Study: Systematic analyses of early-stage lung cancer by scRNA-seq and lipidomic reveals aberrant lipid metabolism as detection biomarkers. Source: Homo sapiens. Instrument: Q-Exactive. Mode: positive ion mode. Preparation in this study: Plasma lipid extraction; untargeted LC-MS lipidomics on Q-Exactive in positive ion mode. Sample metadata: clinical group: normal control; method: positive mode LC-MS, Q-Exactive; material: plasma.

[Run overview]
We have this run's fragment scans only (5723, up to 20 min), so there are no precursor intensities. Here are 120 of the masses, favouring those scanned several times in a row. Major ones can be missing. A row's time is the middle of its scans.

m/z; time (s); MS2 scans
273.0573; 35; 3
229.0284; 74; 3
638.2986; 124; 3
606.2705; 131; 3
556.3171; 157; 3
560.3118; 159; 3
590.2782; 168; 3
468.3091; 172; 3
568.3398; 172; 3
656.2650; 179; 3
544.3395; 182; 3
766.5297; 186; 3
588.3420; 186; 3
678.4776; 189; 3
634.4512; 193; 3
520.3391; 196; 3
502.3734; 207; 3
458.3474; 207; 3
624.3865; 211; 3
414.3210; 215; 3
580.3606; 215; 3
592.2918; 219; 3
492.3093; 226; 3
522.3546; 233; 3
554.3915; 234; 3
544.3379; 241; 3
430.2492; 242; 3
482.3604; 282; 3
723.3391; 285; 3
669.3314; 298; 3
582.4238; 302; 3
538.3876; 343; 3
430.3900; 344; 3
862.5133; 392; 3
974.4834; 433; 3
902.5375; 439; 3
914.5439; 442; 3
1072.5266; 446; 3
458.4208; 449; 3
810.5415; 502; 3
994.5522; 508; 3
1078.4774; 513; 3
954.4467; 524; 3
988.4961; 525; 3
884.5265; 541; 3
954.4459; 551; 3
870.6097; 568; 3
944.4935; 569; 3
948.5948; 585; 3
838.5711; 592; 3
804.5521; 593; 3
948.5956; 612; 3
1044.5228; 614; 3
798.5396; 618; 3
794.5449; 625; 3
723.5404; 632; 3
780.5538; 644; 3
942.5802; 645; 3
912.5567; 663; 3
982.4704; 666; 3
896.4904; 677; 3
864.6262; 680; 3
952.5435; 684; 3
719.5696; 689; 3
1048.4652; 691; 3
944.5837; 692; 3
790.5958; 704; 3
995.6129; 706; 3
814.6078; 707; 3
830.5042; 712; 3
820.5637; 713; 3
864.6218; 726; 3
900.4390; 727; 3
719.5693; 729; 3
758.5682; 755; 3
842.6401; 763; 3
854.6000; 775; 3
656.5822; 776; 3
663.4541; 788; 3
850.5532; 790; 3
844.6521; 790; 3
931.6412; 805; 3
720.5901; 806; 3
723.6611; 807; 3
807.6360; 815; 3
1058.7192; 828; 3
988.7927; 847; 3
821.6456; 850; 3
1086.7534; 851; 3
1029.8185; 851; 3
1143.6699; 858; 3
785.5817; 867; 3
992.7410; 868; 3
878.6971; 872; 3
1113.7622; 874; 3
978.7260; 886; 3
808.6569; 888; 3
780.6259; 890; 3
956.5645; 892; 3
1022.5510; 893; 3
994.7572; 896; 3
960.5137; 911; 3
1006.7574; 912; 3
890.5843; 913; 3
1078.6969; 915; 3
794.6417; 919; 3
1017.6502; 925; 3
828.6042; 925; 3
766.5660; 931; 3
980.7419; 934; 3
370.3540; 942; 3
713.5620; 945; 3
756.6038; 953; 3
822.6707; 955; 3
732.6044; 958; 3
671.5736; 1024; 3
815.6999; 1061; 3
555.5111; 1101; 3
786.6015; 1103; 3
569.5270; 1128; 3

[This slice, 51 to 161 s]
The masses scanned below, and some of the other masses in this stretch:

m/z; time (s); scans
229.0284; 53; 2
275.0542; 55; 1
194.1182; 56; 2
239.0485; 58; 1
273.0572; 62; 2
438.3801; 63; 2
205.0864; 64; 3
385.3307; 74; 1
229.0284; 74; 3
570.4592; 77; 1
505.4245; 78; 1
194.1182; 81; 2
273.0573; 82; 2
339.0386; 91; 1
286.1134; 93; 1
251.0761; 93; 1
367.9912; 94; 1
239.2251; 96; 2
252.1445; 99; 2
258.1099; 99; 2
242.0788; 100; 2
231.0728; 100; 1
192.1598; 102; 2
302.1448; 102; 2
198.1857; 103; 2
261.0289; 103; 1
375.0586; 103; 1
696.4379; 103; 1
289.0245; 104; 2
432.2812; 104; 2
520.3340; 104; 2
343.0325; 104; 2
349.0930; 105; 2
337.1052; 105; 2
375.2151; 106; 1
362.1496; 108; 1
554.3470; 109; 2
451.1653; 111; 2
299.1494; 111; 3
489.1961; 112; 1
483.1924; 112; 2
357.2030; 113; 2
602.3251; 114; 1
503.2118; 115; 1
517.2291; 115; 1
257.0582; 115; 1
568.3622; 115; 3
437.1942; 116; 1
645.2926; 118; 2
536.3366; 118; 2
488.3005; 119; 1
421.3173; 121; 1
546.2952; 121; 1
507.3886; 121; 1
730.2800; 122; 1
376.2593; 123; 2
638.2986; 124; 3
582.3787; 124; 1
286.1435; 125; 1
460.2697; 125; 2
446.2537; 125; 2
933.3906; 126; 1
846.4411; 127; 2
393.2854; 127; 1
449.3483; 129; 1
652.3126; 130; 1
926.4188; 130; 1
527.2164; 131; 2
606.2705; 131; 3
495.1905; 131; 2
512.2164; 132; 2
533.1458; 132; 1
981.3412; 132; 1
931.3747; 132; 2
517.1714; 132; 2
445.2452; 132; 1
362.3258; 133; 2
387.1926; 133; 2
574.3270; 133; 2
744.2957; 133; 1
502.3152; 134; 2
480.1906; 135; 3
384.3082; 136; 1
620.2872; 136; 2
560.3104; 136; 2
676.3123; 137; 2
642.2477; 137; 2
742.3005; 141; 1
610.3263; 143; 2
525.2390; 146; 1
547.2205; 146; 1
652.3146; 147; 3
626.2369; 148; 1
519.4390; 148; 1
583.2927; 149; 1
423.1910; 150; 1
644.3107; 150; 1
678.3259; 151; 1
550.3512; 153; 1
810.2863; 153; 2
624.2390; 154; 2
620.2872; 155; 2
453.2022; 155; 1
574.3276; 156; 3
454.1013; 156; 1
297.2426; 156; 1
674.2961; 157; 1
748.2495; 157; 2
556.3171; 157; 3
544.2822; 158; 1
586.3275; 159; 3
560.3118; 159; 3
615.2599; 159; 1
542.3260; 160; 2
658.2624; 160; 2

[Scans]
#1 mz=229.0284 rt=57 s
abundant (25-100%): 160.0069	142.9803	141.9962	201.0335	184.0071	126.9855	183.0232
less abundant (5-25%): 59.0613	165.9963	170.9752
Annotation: Likely metal adduct ion. Estimated probability 0.65.

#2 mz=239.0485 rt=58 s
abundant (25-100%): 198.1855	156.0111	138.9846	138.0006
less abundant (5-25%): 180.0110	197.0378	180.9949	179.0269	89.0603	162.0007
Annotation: Probably not a sample metabolite as such: iron adduct ion, FeC9H15N2O2+. Estimated probability 0.78.

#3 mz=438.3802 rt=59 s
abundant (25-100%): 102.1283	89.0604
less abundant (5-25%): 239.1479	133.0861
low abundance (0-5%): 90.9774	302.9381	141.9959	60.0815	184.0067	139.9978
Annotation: Tentative composition C23H52NO6+. Estimated probability 0.76.

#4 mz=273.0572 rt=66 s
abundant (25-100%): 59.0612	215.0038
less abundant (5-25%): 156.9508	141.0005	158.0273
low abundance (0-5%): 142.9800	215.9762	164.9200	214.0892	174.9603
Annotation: Small ions: 59.0612 C2H7N2+. Candidate ion formulas, none certain: C10H14ClN4OS+ 0.15. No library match.

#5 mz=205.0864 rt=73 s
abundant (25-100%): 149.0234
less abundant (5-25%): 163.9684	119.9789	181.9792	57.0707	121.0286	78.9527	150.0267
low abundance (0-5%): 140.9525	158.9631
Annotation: [M+H-H2O]+ of C12H14O4; a weak lead is Monobutyl phthalate, CCCCOC(=O)c1ccccc1C(=O)O or something close to it. Estimated probability 0.55.
Annotated peaks:
57.0707 = C4H9+ (C8H4O3 lost)
121.0286 = C7H5O2+ (C5H8O lost)
149.0234 = C8H5O3+ (C4H8 lost)
Candidates for C12H14O4 [M+H-H2O]+, with the chance of each:
Monobutyl phthalate, CCCCOC(=O)c1ccccc1C(=O)O 0.28
other 0.72

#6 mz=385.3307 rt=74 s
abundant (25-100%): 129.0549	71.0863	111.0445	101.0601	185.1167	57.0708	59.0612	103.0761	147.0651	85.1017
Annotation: Ion C23H45O4+, likely [M+H]+ of C23H44O4; structure open. Estimated probability 0.77. Likely class: Fatty Acyls.
Annotated peaks:
57.0708 = C4H9+
71.0863 = C5H11+
85.1017 = C6H13+
101.0601 = C5H9O2+
103.0761 = C5H11O2+
111.0445 = C6H7O2+
129.0549 = C6H9O3+
147.0651 = C6H11O4+
Candidates for C23H44O4 [M+H]+, with the chance of each:
CCCCCCCCCCCCCOC(=O)CCCCC(=O)OCC(C)C (in silico) 0.08
CCCCCCCCCCCCCOC(=O)CCCCC(=O)OCCCC (in silico) 0.03
other 0.89

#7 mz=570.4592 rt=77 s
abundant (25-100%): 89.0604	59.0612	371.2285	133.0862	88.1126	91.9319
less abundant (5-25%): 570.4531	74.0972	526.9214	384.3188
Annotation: Small ions: 89.0604 C4H9O2+, 88.1126 C5H14N+, 74.0972 C4H12N+, 59.0612 C2H7N2+. No confident formula. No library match.

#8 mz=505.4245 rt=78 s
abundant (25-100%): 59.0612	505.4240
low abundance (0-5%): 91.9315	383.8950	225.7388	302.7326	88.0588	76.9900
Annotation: Tentative composition C30H58NaO4+. This ion alone may not settle the call. Much of the strong signal is not assigned to this ion.

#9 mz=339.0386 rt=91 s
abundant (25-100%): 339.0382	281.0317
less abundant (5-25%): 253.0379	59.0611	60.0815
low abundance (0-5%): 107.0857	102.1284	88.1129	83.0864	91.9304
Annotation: Precursor loses C3H2O3 to 253.0379. Small ions: 107.0857 C8H11+, 102.1284 C6H16N+, 88.1129 C5H14N+, 83.0864 C6H11+, 60.0815 C3H10N+, 59.0611 C2H7N2+. No confident formula. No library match.

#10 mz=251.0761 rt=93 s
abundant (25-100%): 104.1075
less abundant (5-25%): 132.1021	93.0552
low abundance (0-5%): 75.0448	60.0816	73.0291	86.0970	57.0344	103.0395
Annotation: Tentative composition C9H15O8+. This scan alone may not settle the call. Much of the strong signal is not assigned to this ion.

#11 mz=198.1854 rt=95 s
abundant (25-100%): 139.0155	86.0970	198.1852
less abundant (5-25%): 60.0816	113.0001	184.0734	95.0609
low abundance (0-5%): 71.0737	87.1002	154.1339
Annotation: Small ions: 86.0970 C5H12N+, 60.0816 C3H10N+. No confident formula. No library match.

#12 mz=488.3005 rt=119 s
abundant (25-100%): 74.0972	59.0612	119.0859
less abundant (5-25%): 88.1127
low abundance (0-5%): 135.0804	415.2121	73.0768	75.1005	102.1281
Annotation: [M+Na]+ of C26H43NO6; a weak lead is glycocholic acid, CC(CCC(=O)NCC(=O)O)C1CCC2C3C(O)CC4CC(O)CCC4(C)C3CC(O)C12C or something close to it. This ion alone may not settle the call. Estimated probability 0.58.
Annotated peaks:
74.0972 = C4H12N+
88.1127 = C5H14N+
119.0859 = C9H11+

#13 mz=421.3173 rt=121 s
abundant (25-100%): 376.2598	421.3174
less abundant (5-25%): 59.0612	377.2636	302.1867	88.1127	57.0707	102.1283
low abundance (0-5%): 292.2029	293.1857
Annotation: Precursor loses C2H7N to 376.2598. Small ions: 102.1283 C6H16N+, 88.1127 C5H14N+, 59.0612 C2H7N2+, 57.0707 C4H9+. Candidate ion formulas, none certain: C23H41N4O3+ 0.44. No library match.

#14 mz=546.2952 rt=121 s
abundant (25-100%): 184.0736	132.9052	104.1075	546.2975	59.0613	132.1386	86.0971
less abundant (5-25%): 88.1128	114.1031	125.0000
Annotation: Small ions: 132.1386 C7H18NO+, 104.1075 C5H14NO+, 88.1128 C5H14N+, 86.0971 C5H12N+, 59.0613 C2H7N2+. No confident formula. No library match.

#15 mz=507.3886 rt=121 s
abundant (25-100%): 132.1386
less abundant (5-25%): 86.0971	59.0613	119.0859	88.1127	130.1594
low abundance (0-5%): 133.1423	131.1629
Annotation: Small ions: 132.1386 C7H18NO+, 130.1594 C8H20N+, 119.0859 C9H11+, 88.1127 C5H14N+, 86.0971 C5H12N+, 59.0613 C2H7N2+. No confident formula. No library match.

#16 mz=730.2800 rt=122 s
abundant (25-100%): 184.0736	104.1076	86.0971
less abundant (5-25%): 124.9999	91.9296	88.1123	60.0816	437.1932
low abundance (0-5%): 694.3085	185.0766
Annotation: Small ions: 104.1076 C5H14NO+, 88.1123 C5H14N+, 86.0971 C5H12N+, 60.0816 C3H10N+. No confident formula. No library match.

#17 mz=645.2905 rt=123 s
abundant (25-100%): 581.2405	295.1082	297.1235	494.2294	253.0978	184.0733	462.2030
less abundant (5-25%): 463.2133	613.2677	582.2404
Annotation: Ion C35H41N4O8+, likely [M+H]+ of C35H40N4O8; structure open. Estimated probability 0.75.
Annotated peaks:
253.0978 = C15H13N2O2+
295.1082 = C17H15N2O3+
297.1235 = C17H17N2O3+
462.2030 = C26H28N3O5+ (C9H13NO3 lost)
494.2294 = C27H32N3O6+ (C8H9NO2 lost)
581.2405 = C33H33N4O6+
582.2404 = C34H34N2O7+•
613.2677 = C34H37N4O7+ (CH4O lost)
Candidates for C35H40N4O8 [M+H]+, with the chance of each:
C=CC1=C(C)C(=C(OC)c2[nH]c(C(OC)c3[nH]c(C=C4NC(=O)C(C)=C4C=C)c(C)c3CCC(=O)O)c(CCC(=O)O)c2C)NC1=O 0.19
other 0.81

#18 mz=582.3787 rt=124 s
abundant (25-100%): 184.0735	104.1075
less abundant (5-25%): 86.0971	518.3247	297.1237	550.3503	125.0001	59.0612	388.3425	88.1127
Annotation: Tentatively the lipid PC 20:0;O (C28H56NO9P, [M+H]+). Estimated probability 0.68.
Annotated peaks:
86.0971 = C5H12N+
88.1127 = C5H14N+
104.1075 = C5H14NO+
125.0001 = C2H6O4P+
297.1237 = C14H19NO6+•
388.3425 = C22H46NO4+ (C6H11O5P lost)
518.3247 = C26H49NO7P+
550.3503 = C27H53NO8P+ (CH4O lost)

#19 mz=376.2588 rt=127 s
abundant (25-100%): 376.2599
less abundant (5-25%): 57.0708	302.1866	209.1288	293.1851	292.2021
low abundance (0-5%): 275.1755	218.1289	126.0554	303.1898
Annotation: Likely CC(C)(C)C(=O)Nc1cc(NC(=O)C(C)(C)C)cc(NC(=O)C(C)(C)C)c1 (C21H33N3O3, [M+H]+). Estimated probability 0.75.
Annotated peaks:
57.0708 = C4H9+
126.0554 = C6H8NO2+
209.1288 = C11H17N2O2+ (C10H17NO lost)
218.1289 = C12H16N3O+ (C9H18O2 lost)
275.1755 = C16H23N2O2+ (C5H11NO lost)
292.2021 = C16H26N3O2+ (C5H8O lost)
302.1866 = C17H24N3O2+ (C4H10O lost)
376.2599 = C21H34N3O3+ (precursor)
Candidates for C21H33N3O3 [M+H]+, with the chance of each:
CC(C)(C)C(=O)Nc1cc(NC(=O)C(C)(C)C)cc(NC(=O)C(C)(C)C)c1 0.75
other 0.25

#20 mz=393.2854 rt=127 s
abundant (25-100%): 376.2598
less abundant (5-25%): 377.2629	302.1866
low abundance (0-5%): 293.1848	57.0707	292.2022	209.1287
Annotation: Appears at about the same time as scan 19, and together they fit one molecule, C21H33N3O3, as [M+H]+ there and [M+NH4]+ here. [M+NH4]+ of C21H33N3O3; best candidate, uncertain: CC(C)(C)C(=O)Nc1cc(NC(=O)C(C)(C)C)cc(NC(=O)C(C)(C)C)c1. Estimated probability 0.67.
Annotated peaks:
57.0707 = C4H9+
209.1287 = C11H17N2O2+ (C10H20N2O lost)
292.2022 = C16H26N3O2+ (C5H11NO lost)
376.2598 = C21H34N3O3+ (NH3 lost)
Candidates for C21H33N3O3 [M+NH4]+, with the chance of each:
CC(C)(C)C(=O)Nc1cc(NC(=O)C(C)(C)C)cc(NC(=O)C(C)(C)C)c1 0.67
N-[3,5-bis(2-methylbutanoylamino)phenyl]-2-methylbutanamide, CCC(C)C(=O)Nc1cc(NC(=O)C(C)CC)cc(NC(=O)C(C)CC)c1 0.05
other 0.28

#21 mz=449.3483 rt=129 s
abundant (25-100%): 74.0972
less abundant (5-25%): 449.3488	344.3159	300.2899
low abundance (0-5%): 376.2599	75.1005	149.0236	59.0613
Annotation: Small ions: 74.0972 C4H12N+. Candidate ion formulas, none certain: C25H45N4O3+ 0.34. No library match.

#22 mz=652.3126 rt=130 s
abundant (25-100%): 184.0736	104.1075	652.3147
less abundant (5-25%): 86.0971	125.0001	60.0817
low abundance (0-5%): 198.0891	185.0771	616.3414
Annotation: Small ions: 104.1075 C5H14NO+, 86.0971 C5H12N+, 60.0817 C3H10N+. No confident formula. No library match.

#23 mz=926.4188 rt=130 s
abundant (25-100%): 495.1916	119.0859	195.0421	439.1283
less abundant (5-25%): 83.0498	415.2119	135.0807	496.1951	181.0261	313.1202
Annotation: Small ions: 119.0859 C9H11+. No confident formula. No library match.

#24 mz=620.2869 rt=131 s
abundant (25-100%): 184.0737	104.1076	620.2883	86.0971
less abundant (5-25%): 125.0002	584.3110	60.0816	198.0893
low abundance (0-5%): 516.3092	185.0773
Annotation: Small ions: 104.1076 C5H14NO+, 86.0971 C5H12N+, 60.0816 C3H10N+. No confident formula. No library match.

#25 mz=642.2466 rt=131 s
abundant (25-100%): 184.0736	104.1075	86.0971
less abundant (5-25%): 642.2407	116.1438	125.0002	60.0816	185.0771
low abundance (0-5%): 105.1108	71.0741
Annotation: Small ions: 116.1438 C7H18N+, 104.1075 C5H14NO+, 86.0971 C5H12N+, 60.0816 C3H10N+. Candidate ion formulas, none certain: C35H36N3O9+ 0.13. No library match.

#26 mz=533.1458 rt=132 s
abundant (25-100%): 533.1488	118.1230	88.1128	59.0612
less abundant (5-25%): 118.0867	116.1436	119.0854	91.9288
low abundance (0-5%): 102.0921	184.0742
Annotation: Small ions: 119.0854 C9H11+, 118.1230 C6H16NO+, 118.0867 C5H12NO2+, 116.1436 C7H18N+, 88.1128 C5H14N+, 59.0612 C2H7N2+. Candidate ion formulas, none certain: C17H29N2O17+ 0.12. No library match.

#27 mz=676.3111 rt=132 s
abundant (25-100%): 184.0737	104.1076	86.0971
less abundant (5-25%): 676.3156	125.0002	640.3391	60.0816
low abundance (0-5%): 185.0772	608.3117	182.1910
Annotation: Small ions: 104.1076 C5H14NO+, 86.0971 C5H12N+, 60.0816 C3H10N+. No confident formula. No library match.

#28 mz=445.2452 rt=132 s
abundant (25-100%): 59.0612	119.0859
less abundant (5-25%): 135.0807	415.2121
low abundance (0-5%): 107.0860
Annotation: Small ions: 119.0859 C9H11+, 59.0612 C2H7N2+. Candidate ion formulas, none certain: C23H33N4O5+ 0.15. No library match.

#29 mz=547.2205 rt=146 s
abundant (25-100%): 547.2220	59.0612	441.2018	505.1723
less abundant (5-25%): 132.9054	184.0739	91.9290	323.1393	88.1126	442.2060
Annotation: Small ions: 88.1126 C5H14N+, 59.0612 C2H7N2+. No confident formula. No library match.

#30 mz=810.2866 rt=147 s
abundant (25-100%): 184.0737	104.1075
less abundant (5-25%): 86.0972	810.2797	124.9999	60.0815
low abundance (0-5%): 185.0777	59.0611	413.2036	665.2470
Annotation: Small ions: 104.1075 C5H14NO+, 86.0972 C5H12N+, 60.0815 C3H10N+. No confident formula. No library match.

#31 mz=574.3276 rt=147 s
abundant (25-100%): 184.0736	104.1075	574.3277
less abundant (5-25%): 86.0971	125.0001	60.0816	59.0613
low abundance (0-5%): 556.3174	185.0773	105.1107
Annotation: Tentative composition C26H54ClNO8P+. This scan alone may not settle the call. Estimated probability 0.88.
Annotated peaks:
60.0816 = C3H10N+
86.0971 = C5H12N+
104.1075 = C5H14NO+
574.3277 = C26H54ClNO8P+ (precursor)
Candidates for C26H54ClNO8P [M]+, with the chance of each:
CCCCCCCCC(O)C(Cl)CCCCCCCC(=O)OC(CO)CO[P+]([O-])(O)OCC[N+](C)(C)C 0.12
other 0.88

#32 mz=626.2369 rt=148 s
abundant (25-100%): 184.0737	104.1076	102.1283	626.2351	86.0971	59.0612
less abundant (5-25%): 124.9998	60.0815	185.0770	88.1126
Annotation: Small ions: 104.1076 C5H14NO+, 102.1283 C6H16N+, 88.1126 C5H14N+, 86.0971 C5H12N+, 60.0815 C3H10N+, 59.0612 C2H7N2+. No confident formula. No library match.

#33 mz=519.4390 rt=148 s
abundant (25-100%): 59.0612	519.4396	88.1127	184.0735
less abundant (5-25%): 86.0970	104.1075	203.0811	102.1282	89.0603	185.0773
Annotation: Small ions: 104.1075 C5H14NO+, 102.1282 C6H16N+, 89.0603 C4H9O2+, 88.1127 C5H14N+, 86.0970 C5H12N+, 59.0612 C2H7N2+. No confident formula. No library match.

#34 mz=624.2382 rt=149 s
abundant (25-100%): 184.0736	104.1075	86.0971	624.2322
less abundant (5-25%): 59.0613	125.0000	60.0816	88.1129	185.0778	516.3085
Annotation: Small ions: 104.1075 C5H14NO+, 88.1129 C5H14N+, 86.0971 C5H12N+, 60.0816 C3H10N+, 59.0613 C2H7N2+. No confident formula. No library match.

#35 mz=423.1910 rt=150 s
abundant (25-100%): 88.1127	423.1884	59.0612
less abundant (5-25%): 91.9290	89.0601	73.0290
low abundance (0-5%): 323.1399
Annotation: Small ions: 89.0601 C4H9O2+, 88.1127 C5H14N+, 73.0290 C3H5O2+, 59.0612 C2H7N2+. No confident formula. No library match.

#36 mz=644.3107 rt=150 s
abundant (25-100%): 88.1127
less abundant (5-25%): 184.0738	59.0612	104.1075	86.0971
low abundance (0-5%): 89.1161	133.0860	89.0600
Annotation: Small ions: 104.1075 C5H14NO+, 88.1127 C5H14N+, 86.0971 C5H12N+, 59.0612 C2H7N2+. No confident formula. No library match.

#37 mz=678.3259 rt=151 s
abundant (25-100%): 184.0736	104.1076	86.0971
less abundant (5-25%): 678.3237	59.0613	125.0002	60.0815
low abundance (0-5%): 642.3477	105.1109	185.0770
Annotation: Small ions: 104.1076 C5H14NO+, 86.0971 C5H12N+, 60.0815 C3H10N+, 59.0613 C2H7N2+. No confident formula. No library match.

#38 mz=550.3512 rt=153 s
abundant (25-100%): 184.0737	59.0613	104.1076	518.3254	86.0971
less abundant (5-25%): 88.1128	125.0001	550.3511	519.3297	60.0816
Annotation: Tentative composition C27H53NO8P+. Estimated probability 0.65.
Annotated peaks:
60.0816 = C3H10N+
86.0971 = C5H12N+
88.1128 = C5H14N+
104.1076 = C5H14NO+
125.0001 = C2H6O4P+
518.3254 = C26H49NO7P+ (CH4O lost)
550.3511 = C27H53NO8P+ (precursor)

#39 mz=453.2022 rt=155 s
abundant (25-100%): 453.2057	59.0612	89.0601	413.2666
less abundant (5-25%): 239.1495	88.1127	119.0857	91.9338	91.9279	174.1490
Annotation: Small ions: 119.0857 C9H11+, 89.0601 C4H9O2+, 88.1127 C5H14N+, 59.0612 C2H7N2+. Candidate ion formulas, none certain: C25H29N2O6+ 0.19. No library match.

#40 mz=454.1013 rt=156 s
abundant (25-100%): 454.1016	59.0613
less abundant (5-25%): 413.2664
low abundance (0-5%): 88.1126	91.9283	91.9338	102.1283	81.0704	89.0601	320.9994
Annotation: Small ions: 102.1283 C6H16N+, 88.1126 C5H14N+, 81.0704 C6H9+, 59.0613 C2H7N2+. No confident formula. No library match.

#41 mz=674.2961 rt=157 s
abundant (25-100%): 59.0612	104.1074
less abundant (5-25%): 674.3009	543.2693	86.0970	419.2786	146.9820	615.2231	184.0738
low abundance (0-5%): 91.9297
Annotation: Small ions: 104.1074 C5H14NO+, 86.0970 C5H12N+, 59.0612 C2H7N2+. No confident formula. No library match.

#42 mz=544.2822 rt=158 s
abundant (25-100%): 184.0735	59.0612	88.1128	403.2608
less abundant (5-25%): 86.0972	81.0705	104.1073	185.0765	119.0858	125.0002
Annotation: Small ions: 119.0858 C9H11+, 104.1073 C5H14NO+, 88.1128 C5H14N+, 86.0972 C5H12N+, 81.0705 C6H9+, 59.0612 C2H7N2+. No confident formula. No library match.

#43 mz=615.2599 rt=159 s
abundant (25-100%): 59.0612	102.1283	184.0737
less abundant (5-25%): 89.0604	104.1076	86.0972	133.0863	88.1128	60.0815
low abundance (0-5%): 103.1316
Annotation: Small ions: 104.1076 C5H14NO+, 102.1283 C6H16N+, 89.0604 C4H9O2+, 88.1128 C5H14N+, 86.0972 C5H12N+, 60.0815 C3H10N+, 59.0612 C2H7N2+. No confident formula. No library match.

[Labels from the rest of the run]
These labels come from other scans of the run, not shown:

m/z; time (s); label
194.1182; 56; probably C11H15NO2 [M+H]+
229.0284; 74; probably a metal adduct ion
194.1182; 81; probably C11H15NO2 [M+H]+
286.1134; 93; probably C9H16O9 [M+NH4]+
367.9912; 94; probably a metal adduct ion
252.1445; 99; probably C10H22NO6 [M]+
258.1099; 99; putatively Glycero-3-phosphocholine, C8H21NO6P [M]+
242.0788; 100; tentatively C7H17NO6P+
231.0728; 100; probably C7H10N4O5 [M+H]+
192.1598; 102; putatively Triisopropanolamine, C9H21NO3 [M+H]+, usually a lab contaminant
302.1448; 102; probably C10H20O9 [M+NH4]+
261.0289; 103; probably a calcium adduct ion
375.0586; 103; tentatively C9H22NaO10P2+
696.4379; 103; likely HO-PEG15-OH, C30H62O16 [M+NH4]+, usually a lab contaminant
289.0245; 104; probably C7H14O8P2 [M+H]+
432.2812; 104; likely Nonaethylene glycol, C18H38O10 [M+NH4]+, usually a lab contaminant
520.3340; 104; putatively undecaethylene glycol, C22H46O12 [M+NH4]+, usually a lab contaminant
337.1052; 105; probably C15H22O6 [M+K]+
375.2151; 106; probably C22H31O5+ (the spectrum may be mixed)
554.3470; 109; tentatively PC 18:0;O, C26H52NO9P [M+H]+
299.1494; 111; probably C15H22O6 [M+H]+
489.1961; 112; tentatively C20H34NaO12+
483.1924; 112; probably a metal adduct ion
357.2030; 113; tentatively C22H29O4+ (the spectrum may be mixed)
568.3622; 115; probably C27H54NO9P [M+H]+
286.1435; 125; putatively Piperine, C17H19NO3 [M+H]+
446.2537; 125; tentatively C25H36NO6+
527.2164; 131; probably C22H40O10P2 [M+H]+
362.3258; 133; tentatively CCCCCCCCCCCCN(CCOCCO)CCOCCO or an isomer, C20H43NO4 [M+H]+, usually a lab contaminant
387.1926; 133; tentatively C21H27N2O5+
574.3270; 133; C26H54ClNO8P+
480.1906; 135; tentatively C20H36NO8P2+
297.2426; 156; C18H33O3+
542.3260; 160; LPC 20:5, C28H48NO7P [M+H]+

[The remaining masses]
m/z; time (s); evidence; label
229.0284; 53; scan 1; probably a metal adduct ion
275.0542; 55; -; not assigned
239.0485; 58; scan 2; probably an iron adduct ion
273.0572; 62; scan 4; not assigned
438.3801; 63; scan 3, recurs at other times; tentatively C23H52NO6+ (perhaps background, or a peak's tail)
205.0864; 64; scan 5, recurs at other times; tentatively Monobutyl phthalate or an isomer, C12H14O4 [M+H-H2O]+, usually a lab contaminant (perhaps background, or a peak's tail)
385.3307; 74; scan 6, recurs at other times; probably C23H44O4 [M+H]+ (perhaps background, or a peak's tail)
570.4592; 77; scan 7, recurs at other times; not assigned (perhaps background, or a peak's tail)
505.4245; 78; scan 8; tentatively C30H58NaO4+ (the spectrum may be mixed)
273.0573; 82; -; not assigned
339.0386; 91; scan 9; not assigned
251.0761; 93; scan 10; tentatively C9H15O8+ (the spectrum may be mixed)
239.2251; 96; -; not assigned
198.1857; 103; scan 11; not assigned
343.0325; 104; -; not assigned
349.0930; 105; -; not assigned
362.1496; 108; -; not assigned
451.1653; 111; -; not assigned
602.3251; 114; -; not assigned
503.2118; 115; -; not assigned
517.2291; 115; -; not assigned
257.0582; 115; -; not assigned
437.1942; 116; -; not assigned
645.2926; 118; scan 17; probably C35H40N4O8 [M+H]+
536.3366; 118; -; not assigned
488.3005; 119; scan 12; tentatively glycocholic acid or an isomer, C26H43NO6 [M+Na]+
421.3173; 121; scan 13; not assigned
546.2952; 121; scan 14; not assigned
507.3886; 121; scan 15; not assigned
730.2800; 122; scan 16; not assigned
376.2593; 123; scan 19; likely CC(C)(C)C(=O)Nc1cc(NC(=O)C(C)(C)C)cc(NC(=O)C(C)(C)C)c1, C21H33N3O3 [M+H]+, usually a lab contaminant
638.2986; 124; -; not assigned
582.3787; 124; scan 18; tentatively PC 20:0;O, C28H56NO9P [M+H]+
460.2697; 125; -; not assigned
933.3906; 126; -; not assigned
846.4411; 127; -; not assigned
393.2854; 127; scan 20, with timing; probably [M+NH4]+ of the molecule that gives 376.2593 (C21H33N3O3), usually a lab contaminant
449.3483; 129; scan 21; not assigned
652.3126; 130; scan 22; not assigned
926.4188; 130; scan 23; not assigned
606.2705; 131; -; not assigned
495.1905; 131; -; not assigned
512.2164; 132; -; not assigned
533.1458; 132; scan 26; not assigned
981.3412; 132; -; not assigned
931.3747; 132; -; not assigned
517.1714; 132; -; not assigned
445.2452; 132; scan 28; not assigned
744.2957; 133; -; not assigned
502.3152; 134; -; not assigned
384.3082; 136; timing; probably [M+Na]+ of the molecule that gives 362.3258 (tentatively CCCCCCCCCCCCN(CCOCCO)CCOCCO or an isomer), usually a lab contaminant
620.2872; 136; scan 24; not assigned
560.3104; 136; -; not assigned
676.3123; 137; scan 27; not assigned
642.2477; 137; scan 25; not assigned
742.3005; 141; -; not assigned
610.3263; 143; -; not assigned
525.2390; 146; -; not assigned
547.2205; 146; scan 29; not assigned
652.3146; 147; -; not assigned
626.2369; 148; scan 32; not assigned
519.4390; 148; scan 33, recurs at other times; not assigned (perhaps background, or a peak's tail)
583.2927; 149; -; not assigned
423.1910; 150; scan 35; not assigned
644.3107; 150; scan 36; not assigned
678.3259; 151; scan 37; not assigned
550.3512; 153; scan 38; tentatively C27H53NO8P+
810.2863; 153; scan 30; not assigned
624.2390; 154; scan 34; not assigned
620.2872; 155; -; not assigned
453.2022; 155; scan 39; not assigned
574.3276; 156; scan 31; tentatively C26H54ClNO8P+
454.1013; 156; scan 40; not assigned
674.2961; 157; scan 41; not assigned
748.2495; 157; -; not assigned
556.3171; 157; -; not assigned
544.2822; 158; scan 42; not assigned
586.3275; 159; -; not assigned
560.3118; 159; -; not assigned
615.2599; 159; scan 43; not assigned
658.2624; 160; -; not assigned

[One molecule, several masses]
- At 123 s, 2 masses probably come from one molecule, likely CC(C)(C)C(=O)Nc1cc(NC(=O)C(C)(C)C)cc(NC(=O)C(C)(C)C)c1 (C21H33N3O3), usually a lab contaminant: 376.2593 [M+H]+ and 393.2854 [M+NH4]+.
- At 133 s, 2 masses probably come from one molecule, tentatively CCCCCCCCCCCCN(CCOCCO)CCOCCO or an isomer (C20H43NO4), usually a lab contaminant: 362.3258 [M+H]+ and 384.3082 [M+Na]+.